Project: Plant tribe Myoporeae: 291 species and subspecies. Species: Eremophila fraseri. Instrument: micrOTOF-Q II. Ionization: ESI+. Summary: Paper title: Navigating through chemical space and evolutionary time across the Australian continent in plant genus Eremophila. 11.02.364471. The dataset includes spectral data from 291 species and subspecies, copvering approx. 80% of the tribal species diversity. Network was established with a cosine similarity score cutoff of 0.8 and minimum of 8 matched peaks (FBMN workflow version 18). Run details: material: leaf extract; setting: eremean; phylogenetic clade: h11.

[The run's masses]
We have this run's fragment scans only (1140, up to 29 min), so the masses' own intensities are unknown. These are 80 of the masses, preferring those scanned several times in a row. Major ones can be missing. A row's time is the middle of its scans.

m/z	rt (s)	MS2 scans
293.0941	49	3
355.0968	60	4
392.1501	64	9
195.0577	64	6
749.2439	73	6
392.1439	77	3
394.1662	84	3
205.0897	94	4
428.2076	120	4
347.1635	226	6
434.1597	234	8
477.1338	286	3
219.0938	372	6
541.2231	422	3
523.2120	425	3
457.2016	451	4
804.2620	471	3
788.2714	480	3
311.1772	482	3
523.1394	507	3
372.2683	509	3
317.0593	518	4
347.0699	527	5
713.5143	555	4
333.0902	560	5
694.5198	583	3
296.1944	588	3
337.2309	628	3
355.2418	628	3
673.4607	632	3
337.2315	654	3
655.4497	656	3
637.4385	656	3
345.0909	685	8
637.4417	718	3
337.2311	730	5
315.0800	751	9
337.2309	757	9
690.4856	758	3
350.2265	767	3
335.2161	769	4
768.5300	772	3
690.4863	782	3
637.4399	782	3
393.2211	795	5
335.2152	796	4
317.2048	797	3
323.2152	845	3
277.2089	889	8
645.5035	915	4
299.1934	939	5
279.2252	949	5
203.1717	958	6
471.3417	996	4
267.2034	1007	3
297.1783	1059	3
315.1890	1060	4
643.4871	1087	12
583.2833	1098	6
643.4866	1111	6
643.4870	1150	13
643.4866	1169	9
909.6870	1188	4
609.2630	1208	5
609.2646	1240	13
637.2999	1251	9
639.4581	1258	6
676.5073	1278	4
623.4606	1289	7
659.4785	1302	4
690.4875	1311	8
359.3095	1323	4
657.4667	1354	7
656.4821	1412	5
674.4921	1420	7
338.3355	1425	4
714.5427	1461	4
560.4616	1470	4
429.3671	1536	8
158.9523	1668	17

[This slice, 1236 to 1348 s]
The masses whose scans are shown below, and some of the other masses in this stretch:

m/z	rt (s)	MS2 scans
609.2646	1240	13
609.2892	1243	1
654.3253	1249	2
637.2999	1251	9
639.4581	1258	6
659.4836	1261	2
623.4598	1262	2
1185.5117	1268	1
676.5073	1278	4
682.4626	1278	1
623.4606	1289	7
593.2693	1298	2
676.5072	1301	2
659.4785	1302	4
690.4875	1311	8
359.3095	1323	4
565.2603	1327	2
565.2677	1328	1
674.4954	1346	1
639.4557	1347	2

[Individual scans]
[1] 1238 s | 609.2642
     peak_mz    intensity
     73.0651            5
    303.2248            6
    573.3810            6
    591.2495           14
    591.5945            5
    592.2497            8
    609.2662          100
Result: Ion formula probably C32H42NaO10+. This scan alone may not settle the call.

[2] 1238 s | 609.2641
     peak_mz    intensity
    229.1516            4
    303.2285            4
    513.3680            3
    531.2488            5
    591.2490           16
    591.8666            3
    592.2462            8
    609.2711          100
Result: Ion formula probably C32H42NaO10+. This scan alone may not settle the call.

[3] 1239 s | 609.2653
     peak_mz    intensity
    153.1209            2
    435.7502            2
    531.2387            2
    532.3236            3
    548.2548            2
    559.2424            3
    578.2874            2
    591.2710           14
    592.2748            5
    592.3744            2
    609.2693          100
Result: Ion formula probably C32H42NaO10+. This scan alone may not settle the call.

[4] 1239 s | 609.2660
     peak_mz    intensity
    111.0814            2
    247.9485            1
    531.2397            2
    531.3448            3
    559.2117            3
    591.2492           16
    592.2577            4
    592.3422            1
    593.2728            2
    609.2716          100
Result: Ion formula probably C32H42NaO10+. This scan alone may not settle the call. Estimated probability 0.76.
Peak assignments: 111.0814: C7H11O+; 591.2492: C32H40NaO9+ loss of H2O; 609.2716: C32H42NaO10+ (precursor)

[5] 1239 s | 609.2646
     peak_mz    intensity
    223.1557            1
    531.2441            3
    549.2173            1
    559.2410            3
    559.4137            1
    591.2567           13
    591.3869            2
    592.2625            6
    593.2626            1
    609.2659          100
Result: Ion formula probably C32H42NaO10+. This scan alone may not settle the call. Estimated probability 0.78.
Peak assignments: 223.1557: C10H23O5+; 591.2567: C32H40NaO9+ loss of H2O; 609.2659: C32H42NaO10+ (precursor)

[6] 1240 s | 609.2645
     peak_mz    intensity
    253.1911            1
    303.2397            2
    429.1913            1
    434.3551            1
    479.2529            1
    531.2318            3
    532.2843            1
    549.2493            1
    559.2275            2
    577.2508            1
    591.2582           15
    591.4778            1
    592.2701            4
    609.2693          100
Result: Ion formula probably C32H42NaO10+. This scan alone may not settle the call. Estimated probability 0.74.
Peak assignments: 591.2582: C32H40NaO9+ loss of H2O; 609.2693: C32H42NaO10+ (precursor)

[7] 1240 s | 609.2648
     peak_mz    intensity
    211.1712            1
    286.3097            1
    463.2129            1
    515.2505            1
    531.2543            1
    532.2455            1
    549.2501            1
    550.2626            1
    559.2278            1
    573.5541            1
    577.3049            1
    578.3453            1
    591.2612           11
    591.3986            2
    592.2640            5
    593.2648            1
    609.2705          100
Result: Ion formula probably C32H42NaO10+. This scan alone may not settle the call. Estimated probability 0.77.
Peak assignments: 211.1712: C13H23O2+; 591.2612: C32H40NaO9+ loss of H2O; 609.2705: C32H42NaO10+ (precursor)

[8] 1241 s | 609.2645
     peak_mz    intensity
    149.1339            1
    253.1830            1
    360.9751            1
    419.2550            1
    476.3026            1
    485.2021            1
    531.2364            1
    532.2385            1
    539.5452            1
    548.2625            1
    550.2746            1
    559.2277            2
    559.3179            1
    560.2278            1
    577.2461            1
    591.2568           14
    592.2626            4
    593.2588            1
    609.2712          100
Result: Ion formula probably C32H42NaO10+. This scan alone may not settle the call. Estimated probability 0.74.
Peak assignments: 149.1339: C11H17+; 577.2461: C31H38NaO9+ loss of CH4O; 591.2568: C32H40NaO9+ loss of H2O; 609.2712: C32H42NaO10+ (precursor)

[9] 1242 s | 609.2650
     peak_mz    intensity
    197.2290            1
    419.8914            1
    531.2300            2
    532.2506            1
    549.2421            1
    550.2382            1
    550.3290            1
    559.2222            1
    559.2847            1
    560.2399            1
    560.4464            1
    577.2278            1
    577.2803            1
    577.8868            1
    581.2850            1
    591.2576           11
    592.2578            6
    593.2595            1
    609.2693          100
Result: Ion formula probably C32H42NaO10+. This scan alone may not settle the call. Estimated probability 0.77.
Peak assignments: 531.2300: C30H36NaO7+ loss of C2H6O3; 549.2421: C30H38NaO8+ loss of C2H4O2; 591.2576: C32H40NaO9+ loss of H2O; 609.2693: C32H42NaO10+ (precursor)

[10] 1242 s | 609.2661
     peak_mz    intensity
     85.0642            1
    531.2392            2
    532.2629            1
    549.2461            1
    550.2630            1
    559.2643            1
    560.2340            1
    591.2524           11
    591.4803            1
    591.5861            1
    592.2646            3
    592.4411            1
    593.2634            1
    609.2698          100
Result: Ion formula probably C32H42NaO10+. This scan alone may not settle the call. Estimated probability 0.73.
Peak assignments: 85.0642: C5H9O+; 549.2461: C30H38NaO8+ loss of C2H4O2; 591.2524: C32H40NaO9+ loss of H2O; 609.2698: C32H42NaO10+ (precursor)

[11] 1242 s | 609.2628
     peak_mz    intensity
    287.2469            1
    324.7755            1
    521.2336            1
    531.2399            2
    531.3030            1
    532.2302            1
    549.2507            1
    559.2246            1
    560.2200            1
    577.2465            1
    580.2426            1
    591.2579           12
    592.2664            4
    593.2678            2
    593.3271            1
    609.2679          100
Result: Ion formula probably C32H42NaO10+. This scan alone may not settle the call. Estimated probability 0.70.
Peak assignments: 577.2465: C31H38NaO9+ loss of CH4O; 591.2579: C32H40NaO9+ loss of H2O; 609.2679: C32H42NaO10+ (precursor)

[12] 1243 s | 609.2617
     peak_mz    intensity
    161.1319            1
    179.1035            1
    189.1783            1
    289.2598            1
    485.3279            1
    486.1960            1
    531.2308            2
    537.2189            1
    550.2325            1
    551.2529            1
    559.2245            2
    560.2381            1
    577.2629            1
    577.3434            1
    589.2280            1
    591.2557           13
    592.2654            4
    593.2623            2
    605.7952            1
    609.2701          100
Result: Ion formula probably C32H42NaO10+. This scan alone may not settle the call. Estimated probability 0.67.
Peak assignments: 161.1319: C12H17+; 179.1035: C9H16NaO2+; 531.2308: C30H36NaO7+ loss of C2H6O3; 591.2557: C32H40NaO9+ loss of H2O; 609.2701: C32H42NaO10+ (precursor)

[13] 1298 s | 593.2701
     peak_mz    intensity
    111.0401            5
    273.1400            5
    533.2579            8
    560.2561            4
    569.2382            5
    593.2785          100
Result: Ion formula probably C32H42NaO9+. This scan alone may not settle the call.

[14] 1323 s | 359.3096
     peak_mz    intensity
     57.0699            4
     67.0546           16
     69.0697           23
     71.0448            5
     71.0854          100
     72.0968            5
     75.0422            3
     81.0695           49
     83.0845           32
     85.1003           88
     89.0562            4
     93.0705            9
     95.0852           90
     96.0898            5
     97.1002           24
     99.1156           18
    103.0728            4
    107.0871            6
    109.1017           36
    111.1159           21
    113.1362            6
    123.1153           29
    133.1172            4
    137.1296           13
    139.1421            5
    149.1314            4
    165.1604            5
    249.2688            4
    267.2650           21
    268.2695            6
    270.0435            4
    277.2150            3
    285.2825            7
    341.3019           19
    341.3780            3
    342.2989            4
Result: Probably MG 18:0, C21H42O4, as [M+H]+. Estimated probability 0.72.
Peak assignments: 57.0699: C4H9+; 67.0546: C5H7+; 69.0697: C5H9+; 71.0854: C5H11+; 81.0695: C6H9+; 83.0845: C6H11+; 85.1003: C6H13+; 93.0705: C7H9+; 95.0852: C7H11+; 97.1002: C7H13+; 99.1156: C7H15+; 107.0871: C8H11+; 109.1017: C8H13+; 111.1159: C8H15+; 123.1153: C9H15+; 267.2650: C18H35O+ loss of C3H8O3; 341.3019: C21H41O3+ loss of H2O

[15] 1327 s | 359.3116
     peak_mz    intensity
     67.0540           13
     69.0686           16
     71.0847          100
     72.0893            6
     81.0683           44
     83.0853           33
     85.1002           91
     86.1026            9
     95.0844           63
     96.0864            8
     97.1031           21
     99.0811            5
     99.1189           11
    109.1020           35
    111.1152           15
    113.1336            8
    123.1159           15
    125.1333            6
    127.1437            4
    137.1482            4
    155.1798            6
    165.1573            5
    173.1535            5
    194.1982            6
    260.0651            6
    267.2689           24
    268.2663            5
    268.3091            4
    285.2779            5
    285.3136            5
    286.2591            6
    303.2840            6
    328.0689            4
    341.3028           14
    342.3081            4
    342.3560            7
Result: Probably MG 18:0, C21H42O4, as [M+H]+. This scan alone may not settle the call. Estimated probability 0.77.
Peak assignments: 67.0540: C5H7+; 69.0686: C5H9+; 71.0847: C5H11+; 81.0683: C6H9+; 83.0853: C6H11+; 85.1002: C6H13+; 95.0844: C7H11+; 99.0811: C6H11O+; 109.1020: C8H13+; 111.1152: C8H15+; 113.1336: C8H17+; 123.1159: C9H15+; 125.1333: C9H17+; 155.1798: C11H23+; 173.1535: C10H21O2+; 267.2689: C18H35O+ loss of C3H8O3; 285.2779: C18H37O2+ loss of C3H6O2; 285.3136: C19H41O+ loss of C2H2O3; 341.3028: C21H41O3+ loss of H2O

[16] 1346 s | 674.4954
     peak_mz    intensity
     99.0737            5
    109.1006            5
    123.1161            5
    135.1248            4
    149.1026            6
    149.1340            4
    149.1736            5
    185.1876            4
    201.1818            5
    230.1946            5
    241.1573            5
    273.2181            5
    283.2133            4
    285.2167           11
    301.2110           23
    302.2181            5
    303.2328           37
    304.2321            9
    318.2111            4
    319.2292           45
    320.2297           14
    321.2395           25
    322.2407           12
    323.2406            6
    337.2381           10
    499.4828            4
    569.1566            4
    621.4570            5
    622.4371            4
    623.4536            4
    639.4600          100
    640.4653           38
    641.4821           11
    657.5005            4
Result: Ion formula probably C40H68NO7+. Estimated probability 0.54.
Peak assignments: 109.1006: C8H13+; 123.1161: C9H15+; 185.1876: C12H25O+; 241.1573: C17H21O+; 273.2181: C19H29O+; 303.2328: C20H31O2+; 321.2395: C20H33O3+; 322.2407: C19H32NO3+; 323.2406: C16H35O6+; 337.2381: C20H33O4+; 639.4600: C40H63O6+ loss of H2O + NH3

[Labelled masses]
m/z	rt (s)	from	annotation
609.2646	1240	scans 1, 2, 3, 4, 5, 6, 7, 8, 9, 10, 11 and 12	tentatively C32H42NaO10+
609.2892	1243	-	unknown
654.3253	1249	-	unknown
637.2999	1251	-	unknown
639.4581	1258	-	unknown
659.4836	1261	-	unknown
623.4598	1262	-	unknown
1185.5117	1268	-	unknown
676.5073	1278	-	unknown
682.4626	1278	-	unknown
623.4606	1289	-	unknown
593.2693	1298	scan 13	tentatively C32H42NaO9+
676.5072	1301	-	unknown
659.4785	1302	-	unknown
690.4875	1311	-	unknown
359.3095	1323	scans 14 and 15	likely MG 18:0, C21H42O4 [M+H]+
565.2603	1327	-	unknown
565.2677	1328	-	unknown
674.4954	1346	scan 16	tentatively C40H68NO7+
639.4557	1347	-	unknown